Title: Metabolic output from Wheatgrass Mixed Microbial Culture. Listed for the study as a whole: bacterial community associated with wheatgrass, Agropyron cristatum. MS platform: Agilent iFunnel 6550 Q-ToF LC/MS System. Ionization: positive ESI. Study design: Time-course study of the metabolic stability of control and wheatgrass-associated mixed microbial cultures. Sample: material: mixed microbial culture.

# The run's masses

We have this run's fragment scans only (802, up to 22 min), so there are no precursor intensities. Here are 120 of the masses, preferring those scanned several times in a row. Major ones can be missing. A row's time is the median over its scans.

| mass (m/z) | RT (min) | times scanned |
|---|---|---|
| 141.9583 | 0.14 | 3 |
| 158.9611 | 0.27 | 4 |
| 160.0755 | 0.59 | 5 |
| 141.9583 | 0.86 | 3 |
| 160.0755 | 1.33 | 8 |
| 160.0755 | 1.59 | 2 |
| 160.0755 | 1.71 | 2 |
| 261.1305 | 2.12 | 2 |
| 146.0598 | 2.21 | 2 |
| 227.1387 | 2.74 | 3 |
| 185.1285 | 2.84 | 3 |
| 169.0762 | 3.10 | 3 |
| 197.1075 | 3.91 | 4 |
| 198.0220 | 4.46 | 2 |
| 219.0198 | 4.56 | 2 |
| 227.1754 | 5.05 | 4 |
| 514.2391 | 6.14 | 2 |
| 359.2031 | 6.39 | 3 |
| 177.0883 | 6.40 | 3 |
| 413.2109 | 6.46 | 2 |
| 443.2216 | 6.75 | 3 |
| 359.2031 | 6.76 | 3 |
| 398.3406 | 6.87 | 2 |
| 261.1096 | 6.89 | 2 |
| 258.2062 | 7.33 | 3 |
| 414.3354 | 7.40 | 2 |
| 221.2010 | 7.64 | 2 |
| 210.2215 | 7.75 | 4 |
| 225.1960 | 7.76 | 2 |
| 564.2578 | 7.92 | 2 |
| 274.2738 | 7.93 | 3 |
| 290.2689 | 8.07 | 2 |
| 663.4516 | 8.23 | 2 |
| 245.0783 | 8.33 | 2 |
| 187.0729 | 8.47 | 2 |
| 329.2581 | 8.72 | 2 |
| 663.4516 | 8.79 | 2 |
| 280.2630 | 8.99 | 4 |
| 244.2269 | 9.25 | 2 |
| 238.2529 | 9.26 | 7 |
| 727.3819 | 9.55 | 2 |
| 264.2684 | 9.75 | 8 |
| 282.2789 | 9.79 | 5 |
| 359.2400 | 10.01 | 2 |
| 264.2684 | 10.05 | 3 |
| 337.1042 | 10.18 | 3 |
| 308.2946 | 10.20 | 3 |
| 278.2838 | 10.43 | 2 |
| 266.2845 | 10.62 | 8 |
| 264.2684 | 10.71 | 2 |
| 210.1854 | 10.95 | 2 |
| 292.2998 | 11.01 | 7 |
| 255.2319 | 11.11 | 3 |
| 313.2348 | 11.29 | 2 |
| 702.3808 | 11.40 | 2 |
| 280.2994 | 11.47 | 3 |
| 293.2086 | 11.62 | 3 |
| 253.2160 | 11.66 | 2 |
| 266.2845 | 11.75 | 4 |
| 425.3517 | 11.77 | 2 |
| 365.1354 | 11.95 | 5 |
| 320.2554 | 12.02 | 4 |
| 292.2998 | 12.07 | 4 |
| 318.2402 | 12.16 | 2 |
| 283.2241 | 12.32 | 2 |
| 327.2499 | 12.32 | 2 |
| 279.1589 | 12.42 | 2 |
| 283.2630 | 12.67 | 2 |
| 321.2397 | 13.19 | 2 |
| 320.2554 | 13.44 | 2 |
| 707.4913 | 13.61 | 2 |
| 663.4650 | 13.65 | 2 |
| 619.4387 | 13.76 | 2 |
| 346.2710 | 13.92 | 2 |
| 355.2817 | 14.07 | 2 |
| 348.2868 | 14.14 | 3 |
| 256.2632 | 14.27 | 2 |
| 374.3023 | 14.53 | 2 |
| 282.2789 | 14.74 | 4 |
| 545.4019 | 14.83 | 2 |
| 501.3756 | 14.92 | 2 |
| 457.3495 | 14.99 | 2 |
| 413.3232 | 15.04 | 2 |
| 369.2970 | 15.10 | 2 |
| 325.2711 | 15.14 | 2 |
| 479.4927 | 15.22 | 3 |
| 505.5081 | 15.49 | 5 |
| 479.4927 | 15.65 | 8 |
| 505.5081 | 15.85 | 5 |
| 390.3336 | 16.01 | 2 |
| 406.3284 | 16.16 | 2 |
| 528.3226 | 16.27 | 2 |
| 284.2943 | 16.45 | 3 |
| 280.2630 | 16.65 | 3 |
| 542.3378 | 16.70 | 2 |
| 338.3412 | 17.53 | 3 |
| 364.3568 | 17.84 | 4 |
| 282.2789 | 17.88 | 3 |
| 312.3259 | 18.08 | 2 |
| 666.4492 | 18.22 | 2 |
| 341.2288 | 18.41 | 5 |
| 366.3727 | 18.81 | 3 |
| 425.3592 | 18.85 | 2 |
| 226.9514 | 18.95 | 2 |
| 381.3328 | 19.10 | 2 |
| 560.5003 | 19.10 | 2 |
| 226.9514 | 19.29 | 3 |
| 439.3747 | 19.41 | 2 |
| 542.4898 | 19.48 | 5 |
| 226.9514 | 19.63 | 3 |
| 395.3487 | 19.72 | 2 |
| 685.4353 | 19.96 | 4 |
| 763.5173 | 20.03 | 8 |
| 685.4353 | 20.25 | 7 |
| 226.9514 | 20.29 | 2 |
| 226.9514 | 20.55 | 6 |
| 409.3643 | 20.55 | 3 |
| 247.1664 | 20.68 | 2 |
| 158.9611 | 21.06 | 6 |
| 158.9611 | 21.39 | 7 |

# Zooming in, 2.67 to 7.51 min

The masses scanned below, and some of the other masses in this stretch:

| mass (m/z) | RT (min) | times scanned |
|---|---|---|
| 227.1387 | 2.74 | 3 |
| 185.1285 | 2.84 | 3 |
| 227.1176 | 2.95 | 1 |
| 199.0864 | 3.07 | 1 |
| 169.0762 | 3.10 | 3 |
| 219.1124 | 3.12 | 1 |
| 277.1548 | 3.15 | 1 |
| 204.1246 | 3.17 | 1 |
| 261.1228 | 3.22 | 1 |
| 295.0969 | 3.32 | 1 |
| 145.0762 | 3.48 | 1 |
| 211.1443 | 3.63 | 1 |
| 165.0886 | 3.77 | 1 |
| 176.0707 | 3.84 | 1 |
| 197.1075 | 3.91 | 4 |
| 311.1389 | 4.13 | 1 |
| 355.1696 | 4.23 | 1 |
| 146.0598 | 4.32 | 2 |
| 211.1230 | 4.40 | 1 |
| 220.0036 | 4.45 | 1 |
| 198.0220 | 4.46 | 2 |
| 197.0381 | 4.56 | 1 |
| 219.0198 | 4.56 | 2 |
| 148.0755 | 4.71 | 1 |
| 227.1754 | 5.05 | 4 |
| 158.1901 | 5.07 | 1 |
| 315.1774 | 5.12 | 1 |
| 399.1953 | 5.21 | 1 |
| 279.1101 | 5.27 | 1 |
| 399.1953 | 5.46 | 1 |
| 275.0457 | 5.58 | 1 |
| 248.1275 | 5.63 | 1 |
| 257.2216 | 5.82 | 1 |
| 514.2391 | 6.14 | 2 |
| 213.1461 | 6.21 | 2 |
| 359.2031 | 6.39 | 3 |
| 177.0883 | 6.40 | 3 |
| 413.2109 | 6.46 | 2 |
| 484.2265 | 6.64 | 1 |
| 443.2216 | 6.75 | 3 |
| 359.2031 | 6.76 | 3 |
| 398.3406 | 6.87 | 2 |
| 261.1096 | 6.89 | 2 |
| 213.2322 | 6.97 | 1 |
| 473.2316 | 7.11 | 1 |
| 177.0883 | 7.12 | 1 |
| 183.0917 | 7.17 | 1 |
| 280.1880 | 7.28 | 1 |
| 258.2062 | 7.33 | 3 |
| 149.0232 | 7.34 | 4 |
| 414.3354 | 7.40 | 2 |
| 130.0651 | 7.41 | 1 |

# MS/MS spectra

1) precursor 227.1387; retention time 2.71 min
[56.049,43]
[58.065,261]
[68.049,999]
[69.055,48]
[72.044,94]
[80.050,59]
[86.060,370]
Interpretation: Level 3: C11H18N2O3 | [M+H]+ | cyclo(L-Leu-L-4-Hyp) or isomer | CC(C)CC1NC(=O)C2CC(O)CN2C1=O. Class: Organic acids and derivatives / Carboxylic acids and derivatives.
Assigned peaks: 56.049 = C3H6N+; 58.065 = C3H8N+; 68.049 = C4H6N+; 72.044 = C3H6NO+; 80.050 = C5H6N+; 86.060 = C4H8NO+

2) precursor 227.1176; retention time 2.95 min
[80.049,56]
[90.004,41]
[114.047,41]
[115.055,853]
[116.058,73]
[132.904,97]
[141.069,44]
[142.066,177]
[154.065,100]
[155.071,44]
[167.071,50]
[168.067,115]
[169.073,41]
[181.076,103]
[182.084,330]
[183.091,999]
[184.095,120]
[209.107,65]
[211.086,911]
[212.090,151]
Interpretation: The ion is C14H15N2O+. Estimated probability 1.00.
Assigned peaks: 80.049 = C5H6N+; 115.055 = C9H7+; 141.069 = C11H9+ loss of C3H6N2O; 142.066 = C10H8N+ loss of C4H7NO; 154.065 = C11H8N+ loss of C3H7NO; 168.067 = C11H8N2+•; 181.076 = C12H9N2+ loss of C2H6O; 182.084 = C12H10N2+•; 183.091 = C12H11N2+ loss of C2H4O; 209.107 = C14H13N2+ loss of H2O; 211.086 = C13H11N2O+ loss of CH4

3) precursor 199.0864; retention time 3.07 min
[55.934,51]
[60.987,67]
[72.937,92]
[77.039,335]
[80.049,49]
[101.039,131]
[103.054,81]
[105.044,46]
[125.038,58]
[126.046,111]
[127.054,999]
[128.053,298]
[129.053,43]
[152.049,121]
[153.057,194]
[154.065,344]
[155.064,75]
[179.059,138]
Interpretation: Ion C12H11N2O+, likely [M+H]+ of C12H10N2O; structure open. Estimated probability 0.99.
Assigned peaks: 77.039 = C6H5+; 80.049 = C5H6N+; 101.039 = C8H5+ loss of C4H6N2O; 103.054 = C8H7+ loss of C4H4N2O; 105.044 = C6H5N2+ loss of C6H6O; 126.046 = C10H6+•; 127.054 = C10H7+ loss of C2H4N2O; 152.049 = C11H6N+ loss of CH5NO; 153.057 = C11H7N+•; 154.065 = C11H8N+ loss of CH3NO

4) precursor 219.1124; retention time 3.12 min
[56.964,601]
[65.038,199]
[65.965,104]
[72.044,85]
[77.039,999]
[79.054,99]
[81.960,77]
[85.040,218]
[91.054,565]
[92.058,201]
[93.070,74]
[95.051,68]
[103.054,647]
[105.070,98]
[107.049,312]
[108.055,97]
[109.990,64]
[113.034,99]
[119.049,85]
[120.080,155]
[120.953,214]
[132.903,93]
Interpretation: Ion C12H15N2O2+, likely [M+H]+ of C12H14N2O2; structure open. Estimated probability 0.98.
Assigned peaks: 65.038 = C5H5+; 72.044 = C3H6NO+; 77.039 = C6H5+; 79.054 = C6H7+; 85.040 = C3H5N2O+; 91.054 = C7H7+; 93.070 = C7H9+; 103.054 = C8H7+; 105.070 = C8H9+; 107.049 = C7H7O+; 113.034 = C4H5N2O2+; 119.049 = C8H7O+; 120.080 = C8H10N+ loss of C4H5NO2

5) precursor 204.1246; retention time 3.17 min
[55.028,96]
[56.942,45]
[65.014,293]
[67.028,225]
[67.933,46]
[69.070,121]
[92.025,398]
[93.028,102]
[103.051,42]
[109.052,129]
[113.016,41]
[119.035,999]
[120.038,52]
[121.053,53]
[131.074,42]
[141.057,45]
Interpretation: Ion C10H14N5+, likely [M+H]+ of C10H13N5; structure open. Estimated probability 0.94. Class: Imidazopyrimidines.
Possible structures for C10H13N5 [M+H]+ (probability): Triacanthine, CC(C)=CCn1cnc(N)c2ncnc1-2, p=0.10; CC(C)=CCn1cnc2ncnc-2c1N, p=0.03; other, p=0.87
Assigned peaks: 55.028 = C2H3N2+; 65.014 = C3HN2+; 67.028 = C3H3N2+; 69.070 = C5H9+; 92.025 = C4H2N3+; 119.035 = C5H3N4+ loss of C5H11N

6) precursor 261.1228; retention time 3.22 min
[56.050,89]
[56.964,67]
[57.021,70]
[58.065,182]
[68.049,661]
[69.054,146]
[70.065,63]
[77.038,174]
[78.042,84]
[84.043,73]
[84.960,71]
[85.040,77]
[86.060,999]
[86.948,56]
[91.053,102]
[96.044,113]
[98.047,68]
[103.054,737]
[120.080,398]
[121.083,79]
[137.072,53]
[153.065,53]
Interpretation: Ion C14H17N2O3+, likely [M+H]+ of C14H16N2O3; structure open. Estimated probability 0.95. Class: Carboxylic acids and derivatives.
Possible structures for C14H16N2O3 [M+H]+ (probability): cyclo(Phe-4-Hyp), O=C1C(Cc2ccccc2)N=C(O)C2CC(O)CN12, p=0.43; cyclo(-L-Phe-D-6-Hyp), O=C1C(Cc2ccccc2)N=C(O)C2(O)CCCN12, p=0.21; O=C1NC(Cc2ccccc2)C(=O)N2CCC(O)C12, p=0.07; 3S-hydroxylcyclo(S-Pro-S-Phe), O=C1NC(Cc2ccccc2)C(=O)N2C(O)CCC12, p=0.06; other, p=0.23
Assigned peaks: 56.050 = C3H6N+; 58.065 = C3H8N+; 68.049 = C4H6N+; 70.065 = C4H8N+; 77.038 = C6H5+; 84.043 = C4H6NO+; 85.040 = C3H5N2O+; 86.060 = C4H8NO+; 91.053 = C7H7+; 96.044 = C5H6NO+; 103.054 = C8H7+; 120.080 = C8H10N+; 153.065 = C7H9N2O2+

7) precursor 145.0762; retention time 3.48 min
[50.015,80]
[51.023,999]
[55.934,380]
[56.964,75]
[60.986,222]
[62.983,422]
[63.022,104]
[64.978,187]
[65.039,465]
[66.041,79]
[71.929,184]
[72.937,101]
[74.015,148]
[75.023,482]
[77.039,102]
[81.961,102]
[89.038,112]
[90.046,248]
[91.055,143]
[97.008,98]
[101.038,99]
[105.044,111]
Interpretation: Ion C9H9N2+, likely [M+H]+ of C9H8N2; structure open. Estimated probability 0.93.
Assigned peaks: 51.023 = C4H3+ loss of C5H6N2; 65.039 = C5H5+ loss of C4H4N2; 77.039 = C6H5+ loss of C3H4N2; 89.038 = C7H5+ loss of C2H4N2; 90.046 = C7H6+•; 91.055 = C7H7+ loss of C2H2N2; 101.038 = C8H5+ loss of CH4N2; 105.044 = C6H5N2+ loss of C3H4

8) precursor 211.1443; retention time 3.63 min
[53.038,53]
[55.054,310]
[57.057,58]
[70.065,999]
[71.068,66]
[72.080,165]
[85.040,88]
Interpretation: The ion is C11H19N2O2+. Estimated probability 0.99. Class: Carboxylic acids and derivatives.
Assigned peaks: 53.038 = C4H5+; 55.054 = C4H7+; 70.065 = C4H8N+; 72.080 = C4H10N+; 85.040 = C3H5N2O+

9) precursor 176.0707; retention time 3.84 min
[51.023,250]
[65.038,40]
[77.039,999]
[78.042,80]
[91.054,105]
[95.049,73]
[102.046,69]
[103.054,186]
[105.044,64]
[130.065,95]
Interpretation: The ion is C10H10NO2+. Estimated probability 1.00. Class: Indoles and derivatives.
Assigned peaks: 51.023 = C4H3+; 65.038 = C5H5+; 77.039 = C6H5+ loss of C4H5NO2; 91.054 = C7H7+ loss of C3H3NO2; 95.049 = C6H7O+ loss of C4H3NO; 103.054 = C8H7+ loss of C2H3NO2; 130.065 = C9H8N+ loss of CH2O2

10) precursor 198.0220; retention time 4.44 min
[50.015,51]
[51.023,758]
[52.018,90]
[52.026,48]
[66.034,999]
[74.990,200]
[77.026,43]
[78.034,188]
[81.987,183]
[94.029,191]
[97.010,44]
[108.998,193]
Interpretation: The ion is C8H8NO3S+. Estimated probability 0.97. Class: Pyridines and derivatives.
Assigned peaks: 51.023 = C4H3+; 52.018 = C3H2N+; 66.034 = C4H4N+; 74.990 = C2H3OS+; 78.034 = C5H4N+; 81.987 = C4H2S+•; 94.029 = C5H4NO+; 97.010 = C5H5S+; 108.998 = C5H3NS+•

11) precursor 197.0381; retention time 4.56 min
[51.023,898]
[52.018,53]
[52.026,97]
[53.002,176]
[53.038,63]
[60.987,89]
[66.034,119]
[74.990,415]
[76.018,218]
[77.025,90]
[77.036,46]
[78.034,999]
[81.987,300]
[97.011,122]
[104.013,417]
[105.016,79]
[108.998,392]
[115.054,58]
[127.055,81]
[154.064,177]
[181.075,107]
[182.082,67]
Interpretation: Ion formula probably C8H9N2O2S+. Estimated probability 0.61.
Assigned peaks: 51.023 = C4H3+; 52.018 = C3H2N+; 53.002 = C3HO+; 53.038 = C4H5+; 66.034 = C4H4N+; 74.990 = C2H3OS+; 78.034 = C5H4N+; 81.987 = C4H2S+•; 97.011 = C5H5S+; 108.998 = C5H3NS+•

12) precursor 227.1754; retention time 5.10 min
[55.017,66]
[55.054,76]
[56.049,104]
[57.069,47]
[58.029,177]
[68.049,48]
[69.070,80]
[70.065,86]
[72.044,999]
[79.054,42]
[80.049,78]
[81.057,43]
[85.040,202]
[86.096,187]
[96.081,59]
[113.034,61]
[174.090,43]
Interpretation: Ion C12H23N2O2+, likely [M+H]+ of C12H22N2O2; structure open. Estimated probability 0.98. Class: Carboxylic acids and derivatives.
Assigned peaks: 55.017 = C3H3O+; 55.054 = C4H7+; 56.049 = C3H6N+; 57.069 = C4H9+; 58.029 = C2H4NO+; 68.049 = C4H6N+; 69.070 = C5H9+; 70.065 = C4H8N+; 72.044 = C3H6NO+; 79.054 = C6H7+; 80.049 = C5H6N+; 85.040 = C3H5N2O+; 86.096 = C5H12N+; 96.081 = C6H10N+; 113.034 = C4H5N2O2+

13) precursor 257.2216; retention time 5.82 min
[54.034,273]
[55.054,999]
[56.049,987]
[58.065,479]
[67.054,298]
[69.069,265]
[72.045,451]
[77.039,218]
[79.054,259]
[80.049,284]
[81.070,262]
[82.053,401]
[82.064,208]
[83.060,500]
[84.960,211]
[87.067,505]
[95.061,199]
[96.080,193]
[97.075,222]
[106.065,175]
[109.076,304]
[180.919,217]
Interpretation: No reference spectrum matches. Candidate ion formulas, none certain: C14H29N2O2+ 0.29. Low-mass fragments fit 83.060 C4H7N2+, 81.070 C6H9+, 79.054 C6H7+, 72.045 C3H6NO+, 67.054 C5H7+, 58.065 C3H8N+, 56.049 C3H6N+, 55.054 C4H7+, 54.034 C3H4N+.

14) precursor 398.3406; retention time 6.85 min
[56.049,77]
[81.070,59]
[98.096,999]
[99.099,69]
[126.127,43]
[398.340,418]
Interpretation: C27H43NO, seen as [M+H]+. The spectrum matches Solanidine, CC1CCC2C(C)C3C(CC4C5CC=C6CC(O)CCC6(C)C5CCC43C)N2C1 (MSI level 2). A positional isomer or stereoisomer could give the same spectrum. Belongs to Steroids and steroid derivatives.
Assigned peaks: 56.049 = C3H6N+; 81.070 = C6H9+; 98.096 = C6H12N+; 126.127 = C8H16N+; 398.340 = precursor

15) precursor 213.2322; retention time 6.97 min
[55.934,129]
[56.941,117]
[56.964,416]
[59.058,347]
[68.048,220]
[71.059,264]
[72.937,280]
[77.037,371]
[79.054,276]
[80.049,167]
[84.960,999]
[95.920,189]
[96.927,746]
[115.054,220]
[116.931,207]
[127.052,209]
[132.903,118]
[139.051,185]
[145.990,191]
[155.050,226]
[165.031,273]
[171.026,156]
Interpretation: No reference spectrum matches. No confident formula.

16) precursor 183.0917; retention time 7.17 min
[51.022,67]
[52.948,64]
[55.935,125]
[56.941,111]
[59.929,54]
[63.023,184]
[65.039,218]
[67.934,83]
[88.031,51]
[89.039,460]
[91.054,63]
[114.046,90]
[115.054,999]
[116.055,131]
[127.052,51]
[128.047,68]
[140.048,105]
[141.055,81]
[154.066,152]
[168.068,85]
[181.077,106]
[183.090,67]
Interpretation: Ion C12H11N2+, likely [M+H]+ of C12H10N2; structure open. Estimated probability 0.97.
Possible structures for C12H10N2 [M+H]+ (probability): Harman, Cc1nccc2c1[nH]c1ccccc12, p=0.49; other, p=0.51
Assigned peaks: 51.022 = C4H3+; 63.023 = C5H3+; 65.039 = C5H5+; 89.039 = C7H5+ loss of C5H6N2; 91.054 = C7H7+ loss of C5H4N2; 115.054 = C9H7+ loss of C3H4N2; 154.066 = C11H8N+ loss of CH3N; 183.090 = precursor

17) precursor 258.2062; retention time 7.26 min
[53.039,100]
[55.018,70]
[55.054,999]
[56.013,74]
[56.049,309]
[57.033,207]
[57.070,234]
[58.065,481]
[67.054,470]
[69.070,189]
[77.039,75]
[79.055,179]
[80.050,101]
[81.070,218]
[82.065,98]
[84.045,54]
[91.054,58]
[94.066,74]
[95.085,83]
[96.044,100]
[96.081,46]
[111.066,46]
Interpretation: Ion C14H28NO3+, likely [M+H]+ of C14H27NO3; structure open. Estimated probability 0.86.
Assigned peaks: 53.039 = C4H5+; 55.018 = C3H3O+; 55.054 = C4H7+; 56.013 = C2H2NO+; 56.049 = C3H6N+; 57.033 = C3H5O+; 57.070 = C4H9+; 58.065 = C3H8N+; 67.054 = C5H7+; 69.070 = C5H9+; 77.039 = C6H5+; 79.055 = C6H7+; 80.050 = C5H6N+; 81.070 = C6H9+; 82.065 = C5H8N+; 84.045 = C4H6NO+; 91.054 = C7H7+; 95.085 = C7H11+; 96.044 = C5H6NO+; 96.081 = C6H10N+

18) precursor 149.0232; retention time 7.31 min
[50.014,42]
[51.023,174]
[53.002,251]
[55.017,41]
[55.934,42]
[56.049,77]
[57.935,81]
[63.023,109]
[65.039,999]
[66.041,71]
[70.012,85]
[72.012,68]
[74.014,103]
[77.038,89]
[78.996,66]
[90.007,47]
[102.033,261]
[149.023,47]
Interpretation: The ion is C8H5O3+. A better scan would help confirm this. Estimated probability 0.95.
Assigned peaks: 51.023 = C4H3+ loss of C4H2O3; 53.002 = C3HO+ loss of C5H4O2; 63.023 = C5H3+ loss of C3H2O3; 65.039 = C5H5+ loss of C3O3; 77.038 = C6H5+ loss of C2O3; 149.023 = precursor

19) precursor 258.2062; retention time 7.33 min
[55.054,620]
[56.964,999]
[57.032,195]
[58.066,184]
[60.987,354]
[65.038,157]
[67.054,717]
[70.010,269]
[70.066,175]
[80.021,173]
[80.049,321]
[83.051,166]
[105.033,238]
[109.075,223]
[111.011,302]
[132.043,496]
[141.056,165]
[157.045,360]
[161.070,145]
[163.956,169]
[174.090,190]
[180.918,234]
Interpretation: Ion C14H28NO3+, likely [M+H]+ of C14H27NO3; structure open. Much of the strong signal is not assigned to this ion.

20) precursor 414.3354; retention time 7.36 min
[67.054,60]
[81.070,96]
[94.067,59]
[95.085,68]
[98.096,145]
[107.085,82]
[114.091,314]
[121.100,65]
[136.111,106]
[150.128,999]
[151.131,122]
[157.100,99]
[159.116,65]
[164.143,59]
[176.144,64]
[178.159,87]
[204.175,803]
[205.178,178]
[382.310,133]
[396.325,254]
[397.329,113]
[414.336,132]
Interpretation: Ion C27H44NO2+, likely [M+H]+ of C27H43NO2; structure open. Estimated probability 0.77. Class: Steroids and steroid derivatives.
Possible structures for C27H43NO2 [M+H]+ (probability): CC1CCC2C(C)C3C(CC4C5CC=C6CC(O)CCC6(C)C5CCC43C)[N+]2([O-])C1 (in silico), p=0.10; Rubijervine, CC1CCC2C(C)C3C(CC4C5CC=C6CC(O)CCC6(C)C5CC(O)C43C)N2C1, p=0.06; other, p=0.84
Assigned peaks: 67.054 = C5H7+; 81.070 = C6H9+; 95.085 = C7H11+; 98.096 = C6H12N+; 107.085 = C8H11+; 114.091 = C6H12NO+; 121.100 = C9H13+; 136.111 = C9H14N+; 150.128 = C10H16N+; 157.100 = C12H13+; 159.116 = C12H15+; 164.143 = C11H18N+; 176.144 = C12H18N+; 178.159 = C12H20N+; 204.175 = C14H22N+; 382.310 = C26H40NO+ loss of CH4O; 396.325 = C27H42NO+ loss of H2O; 414.336 = precursor

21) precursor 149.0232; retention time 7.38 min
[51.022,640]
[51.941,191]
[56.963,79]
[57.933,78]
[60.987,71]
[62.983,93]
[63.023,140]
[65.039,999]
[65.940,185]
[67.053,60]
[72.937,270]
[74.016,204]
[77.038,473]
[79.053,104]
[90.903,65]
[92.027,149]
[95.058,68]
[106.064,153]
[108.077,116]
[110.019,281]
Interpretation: The ion is C8H5O3+. Estimated probability 0.98.
Assigned peaks: 51.022 = C4H3+ loss of C4H2O3; 63.023 = C5H3+ loss of C3H2O3; 65.039 = C5H5+ loss of C3O3; 77.038 = C6H5+ loss of C2O3

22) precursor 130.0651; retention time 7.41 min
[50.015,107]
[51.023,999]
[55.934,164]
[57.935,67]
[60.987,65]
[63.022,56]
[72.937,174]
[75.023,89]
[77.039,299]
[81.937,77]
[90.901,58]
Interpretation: The ion is C9H8N+. Estimated probability 1.00.
Assigned peaks: 50.015 = C4H2+•; 51.023 = C4H3+ loss of C5H5N; 77.039 = C6H5+ loss of C3H3N

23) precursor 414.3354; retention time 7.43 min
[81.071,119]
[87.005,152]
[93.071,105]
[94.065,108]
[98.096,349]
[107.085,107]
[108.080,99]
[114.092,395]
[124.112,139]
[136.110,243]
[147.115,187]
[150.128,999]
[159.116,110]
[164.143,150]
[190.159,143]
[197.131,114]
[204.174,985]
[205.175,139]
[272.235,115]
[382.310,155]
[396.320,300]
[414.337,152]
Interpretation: Ion C27H44NO2+, likely [M+H]+ of C27H43NO2; structure open. Estimated probability 0.74. Class: Steroids and steroid derivatives.
Possible structures for C27H43NO2 [M+H]+ (probability): CC1CCC2C(C)C3C(CC4C5CC=C6CC(O)CCC6(C)C5CCC43C)[N+]2([O-])C1 (in silico), p=0.10; Rubijervine, CC1CCC2C(C)C3C(CC4C5CC=C6CC(O)CCC6(C)C5CC(O)C43C)N2C1, p=0.06; other, p=0.84
Assigned peaks: 94.065 = C6H8N+; 98.096 = C6H12N+; 107.085 = C8H11+; 108.080 = C7H10N+; 114.092 = C6H12NO+; 124.112 = C8H14N+; 150.128 = C10H16N+; 159.116 = C12H15+; 164.143 = C11H18N+; 190.159 = C13H20N+; 197.131 = C15H17+; 204.174 = C14H22N+; 382.310 = C26H40NO+ loss of CH4O; 414.337 = precursor

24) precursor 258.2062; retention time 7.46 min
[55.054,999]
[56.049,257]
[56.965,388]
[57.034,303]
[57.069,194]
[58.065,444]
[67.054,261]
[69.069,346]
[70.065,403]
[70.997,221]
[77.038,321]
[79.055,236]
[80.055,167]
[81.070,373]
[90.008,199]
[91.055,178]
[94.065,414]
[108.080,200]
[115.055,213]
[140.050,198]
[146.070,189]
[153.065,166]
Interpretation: Ion formula probably C14H28NO3+. A better scan would help confirm this. Estimated probability 0.81.
Assigned peaks: 55.054 = C4H7+; 57.034 = C3H5O+; 57.069 = C4H9+; 67.054 = C5H7+; 69.069 = C5H9+; 77.038 = C6H5+; 79.055 = C6H7+; 81.070 = C6H9+; 91.055 = C7H7+; 115.055 = C9H7+

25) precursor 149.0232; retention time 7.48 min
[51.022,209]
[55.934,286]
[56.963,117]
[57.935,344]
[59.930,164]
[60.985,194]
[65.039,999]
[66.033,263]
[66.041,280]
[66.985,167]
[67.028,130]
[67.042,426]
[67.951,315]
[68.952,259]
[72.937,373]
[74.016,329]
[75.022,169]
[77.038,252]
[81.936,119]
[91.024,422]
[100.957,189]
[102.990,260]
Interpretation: The ion is C8H5O3+. Much of the strong signal is not assigned to this ion.

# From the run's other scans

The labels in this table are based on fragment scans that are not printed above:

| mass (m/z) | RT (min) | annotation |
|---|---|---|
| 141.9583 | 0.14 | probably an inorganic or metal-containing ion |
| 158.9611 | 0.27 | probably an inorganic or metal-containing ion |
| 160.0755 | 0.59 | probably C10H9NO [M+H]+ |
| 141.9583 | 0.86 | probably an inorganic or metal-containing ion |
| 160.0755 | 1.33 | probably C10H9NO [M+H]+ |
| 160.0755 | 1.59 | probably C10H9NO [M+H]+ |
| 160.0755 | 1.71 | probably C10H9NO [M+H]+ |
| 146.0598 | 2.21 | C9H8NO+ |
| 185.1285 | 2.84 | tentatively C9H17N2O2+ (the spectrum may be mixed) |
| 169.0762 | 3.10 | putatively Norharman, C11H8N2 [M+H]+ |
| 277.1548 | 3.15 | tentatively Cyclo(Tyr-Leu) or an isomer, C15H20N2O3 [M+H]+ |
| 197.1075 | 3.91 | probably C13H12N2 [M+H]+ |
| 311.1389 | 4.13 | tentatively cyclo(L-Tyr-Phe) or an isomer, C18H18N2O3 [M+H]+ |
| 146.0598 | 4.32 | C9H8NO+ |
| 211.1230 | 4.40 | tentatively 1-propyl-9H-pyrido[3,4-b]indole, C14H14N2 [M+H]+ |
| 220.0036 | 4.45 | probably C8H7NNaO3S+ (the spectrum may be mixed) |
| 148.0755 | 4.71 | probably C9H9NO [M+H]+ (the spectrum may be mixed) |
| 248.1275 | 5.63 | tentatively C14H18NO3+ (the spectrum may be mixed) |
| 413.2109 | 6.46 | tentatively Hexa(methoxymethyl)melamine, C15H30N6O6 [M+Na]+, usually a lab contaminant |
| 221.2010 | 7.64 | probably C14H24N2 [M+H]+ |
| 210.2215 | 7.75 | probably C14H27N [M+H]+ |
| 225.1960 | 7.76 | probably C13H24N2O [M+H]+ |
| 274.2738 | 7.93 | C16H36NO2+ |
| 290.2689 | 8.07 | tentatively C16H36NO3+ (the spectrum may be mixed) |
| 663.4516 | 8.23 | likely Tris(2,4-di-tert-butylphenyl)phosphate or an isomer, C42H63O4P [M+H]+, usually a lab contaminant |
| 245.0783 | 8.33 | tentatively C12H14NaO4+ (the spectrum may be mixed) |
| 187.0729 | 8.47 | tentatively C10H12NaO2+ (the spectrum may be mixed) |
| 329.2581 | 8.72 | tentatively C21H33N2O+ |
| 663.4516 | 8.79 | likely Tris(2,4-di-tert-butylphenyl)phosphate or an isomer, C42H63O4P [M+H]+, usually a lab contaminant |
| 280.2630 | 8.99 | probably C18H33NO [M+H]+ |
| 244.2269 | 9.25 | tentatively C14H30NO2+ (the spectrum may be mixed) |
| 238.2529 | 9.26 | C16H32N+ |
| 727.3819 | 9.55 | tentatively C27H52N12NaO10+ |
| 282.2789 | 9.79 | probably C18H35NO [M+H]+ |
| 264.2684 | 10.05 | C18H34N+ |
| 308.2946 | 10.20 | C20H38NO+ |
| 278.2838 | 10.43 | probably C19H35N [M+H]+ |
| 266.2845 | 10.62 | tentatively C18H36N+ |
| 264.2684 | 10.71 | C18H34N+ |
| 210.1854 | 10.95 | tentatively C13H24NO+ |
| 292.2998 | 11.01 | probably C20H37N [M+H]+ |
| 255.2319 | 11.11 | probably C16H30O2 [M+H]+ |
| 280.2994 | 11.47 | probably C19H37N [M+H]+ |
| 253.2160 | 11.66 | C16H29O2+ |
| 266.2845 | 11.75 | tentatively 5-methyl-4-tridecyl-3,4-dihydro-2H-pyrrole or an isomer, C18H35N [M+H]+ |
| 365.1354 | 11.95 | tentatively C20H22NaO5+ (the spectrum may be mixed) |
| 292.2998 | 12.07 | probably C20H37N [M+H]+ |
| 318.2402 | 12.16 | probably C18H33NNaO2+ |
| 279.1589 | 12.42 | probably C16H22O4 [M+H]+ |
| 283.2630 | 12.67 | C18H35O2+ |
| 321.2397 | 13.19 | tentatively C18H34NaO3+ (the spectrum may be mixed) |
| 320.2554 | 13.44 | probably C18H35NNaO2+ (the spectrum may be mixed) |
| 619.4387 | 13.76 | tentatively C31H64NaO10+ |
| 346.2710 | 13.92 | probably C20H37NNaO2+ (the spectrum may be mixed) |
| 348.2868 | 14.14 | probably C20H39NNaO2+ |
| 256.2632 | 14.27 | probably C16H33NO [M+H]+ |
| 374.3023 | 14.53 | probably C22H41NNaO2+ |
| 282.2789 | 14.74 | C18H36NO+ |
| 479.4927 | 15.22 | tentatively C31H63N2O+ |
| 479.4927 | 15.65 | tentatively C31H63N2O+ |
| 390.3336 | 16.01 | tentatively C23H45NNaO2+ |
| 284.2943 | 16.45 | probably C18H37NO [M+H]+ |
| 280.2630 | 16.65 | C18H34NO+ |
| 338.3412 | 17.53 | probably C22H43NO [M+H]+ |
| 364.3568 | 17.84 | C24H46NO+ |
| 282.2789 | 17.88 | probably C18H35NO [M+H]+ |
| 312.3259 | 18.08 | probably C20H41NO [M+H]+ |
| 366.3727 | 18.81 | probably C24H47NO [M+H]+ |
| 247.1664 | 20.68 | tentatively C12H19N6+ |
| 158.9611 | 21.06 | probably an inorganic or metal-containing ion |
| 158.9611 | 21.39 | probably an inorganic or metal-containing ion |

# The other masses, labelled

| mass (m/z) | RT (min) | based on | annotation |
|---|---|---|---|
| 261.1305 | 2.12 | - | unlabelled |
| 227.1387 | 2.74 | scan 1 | tentatively cyclo(L-Leu-L-4-Hyp) or an isomer, C11H18N2O3 [M+H]+ |
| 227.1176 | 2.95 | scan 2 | C14H15N2O+ |
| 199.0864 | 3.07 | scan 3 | probably C12H10N2O [M+H]+ |
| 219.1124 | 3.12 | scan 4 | probably C12H14N2O2 [M+H]+ |
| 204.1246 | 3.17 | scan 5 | probably C10H13N5 [M+H]+ |
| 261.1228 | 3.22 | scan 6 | probably C14H16N2O3 [M+H]+ |
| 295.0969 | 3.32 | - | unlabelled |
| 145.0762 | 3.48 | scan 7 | probably C9H8N2 [M+H]+ |
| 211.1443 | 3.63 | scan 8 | C11H19N2O2+ |
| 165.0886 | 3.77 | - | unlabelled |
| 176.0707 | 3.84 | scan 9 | C10H10NO2+ |
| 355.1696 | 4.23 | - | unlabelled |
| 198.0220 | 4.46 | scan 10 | C8H8NO3S+ |
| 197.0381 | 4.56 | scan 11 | tentatively C8H9N2O2S+ |
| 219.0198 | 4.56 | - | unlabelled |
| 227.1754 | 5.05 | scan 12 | probably C12H22N2O2 [M+H]+ |
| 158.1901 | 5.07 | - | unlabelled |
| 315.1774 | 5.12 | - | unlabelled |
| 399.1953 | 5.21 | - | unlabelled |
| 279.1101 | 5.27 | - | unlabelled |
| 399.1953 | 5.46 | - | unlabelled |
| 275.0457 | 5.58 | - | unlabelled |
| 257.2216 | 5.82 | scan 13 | unlabelled |
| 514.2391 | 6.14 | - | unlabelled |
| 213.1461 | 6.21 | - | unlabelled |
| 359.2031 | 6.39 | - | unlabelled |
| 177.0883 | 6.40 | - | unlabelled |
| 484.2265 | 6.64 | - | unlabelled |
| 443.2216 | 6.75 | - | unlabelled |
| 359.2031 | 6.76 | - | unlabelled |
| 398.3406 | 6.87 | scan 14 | putatively Solanidine, C27H43NO [M+H]+ |
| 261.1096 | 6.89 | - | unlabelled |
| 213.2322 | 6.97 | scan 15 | unlabelled |
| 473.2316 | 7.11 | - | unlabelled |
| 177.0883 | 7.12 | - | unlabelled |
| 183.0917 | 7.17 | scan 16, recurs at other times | probably C12H10N2 [M+H]+ (perhaps background, or a peak's tail) |
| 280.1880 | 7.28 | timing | probably [M+Na]+ of the molecule that gives 258.2062 (C14H27NO3) |
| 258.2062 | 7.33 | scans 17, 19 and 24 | probably C14H27NO3 [M+H]+ |
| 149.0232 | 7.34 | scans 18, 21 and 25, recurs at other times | probably C8H5O3+ (perhaps background, or a peak's tail) |
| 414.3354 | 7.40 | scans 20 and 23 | probably C27H43NO2 [M+H]+ |
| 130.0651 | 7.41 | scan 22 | C9H8N+ |
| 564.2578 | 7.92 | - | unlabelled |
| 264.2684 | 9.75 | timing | probably [M+H-H2O]+ of the molecule that gives 282.2789 (C18H35NO) |
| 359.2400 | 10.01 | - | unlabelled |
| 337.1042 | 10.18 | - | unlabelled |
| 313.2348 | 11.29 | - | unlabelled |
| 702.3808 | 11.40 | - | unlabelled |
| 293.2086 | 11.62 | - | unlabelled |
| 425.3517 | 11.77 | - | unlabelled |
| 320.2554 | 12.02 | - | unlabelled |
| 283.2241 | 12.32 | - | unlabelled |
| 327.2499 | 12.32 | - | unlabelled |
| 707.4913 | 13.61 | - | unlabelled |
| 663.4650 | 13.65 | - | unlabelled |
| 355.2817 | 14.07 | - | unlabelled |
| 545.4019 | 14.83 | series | probably a PEG-type polymer or detergent, one of a series with steps of C2H4O |
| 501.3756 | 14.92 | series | probably a PEG-type polymer or detergent, one of a series with steps of C2H4O |
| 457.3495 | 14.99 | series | probably a PEG-type polymer or detergent, one of a series with steps of C2H4O |
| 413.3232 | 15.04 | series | probably a PEG-type polymer or detergent, one of a series with steps of C2H4O |
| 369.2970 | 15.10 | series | probably a PEG-type polymer or detergent, one of a series with steps of C2H4O |
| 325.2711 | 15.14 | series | probably a PEG-type polymer or detergent, one of a series with steps of C2H4O |
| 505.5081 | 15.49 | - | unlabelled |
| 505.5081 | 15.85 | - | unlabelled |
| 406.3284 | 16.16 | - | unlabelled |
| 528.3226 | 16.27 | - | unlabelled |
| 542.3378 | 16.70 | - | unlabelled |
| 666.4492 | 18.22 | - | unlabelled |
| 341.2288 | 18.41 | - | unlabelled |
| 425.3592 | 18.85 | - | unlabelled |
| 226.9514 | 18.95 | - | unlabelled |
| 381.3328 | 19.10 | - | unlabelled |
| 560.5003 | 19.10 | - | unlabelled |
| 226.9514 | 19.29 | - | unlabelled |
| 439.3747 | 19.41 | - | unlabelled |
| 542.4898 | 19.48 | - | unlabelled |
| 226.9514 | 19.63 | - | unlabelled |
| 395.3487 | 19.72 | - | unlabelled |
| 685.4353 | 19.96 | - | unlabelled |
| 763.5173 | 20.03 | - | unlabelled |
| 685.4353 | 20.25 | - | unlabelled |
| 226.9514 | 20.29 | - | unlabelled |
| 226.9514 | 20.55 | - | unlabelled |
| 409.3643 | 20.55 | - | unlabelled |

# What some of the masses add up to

- At 7.33 min, 2 masses probably come from one molecule, C14H27NO3: 258.2062 [M+H]+ and 280.1880 [M+Na]+.
- At 9.79 min, 2 masses probably come from one molecule, C18H35NO: 282.2789 [M+H]+ and 264.2684 [M+H-H2O]+.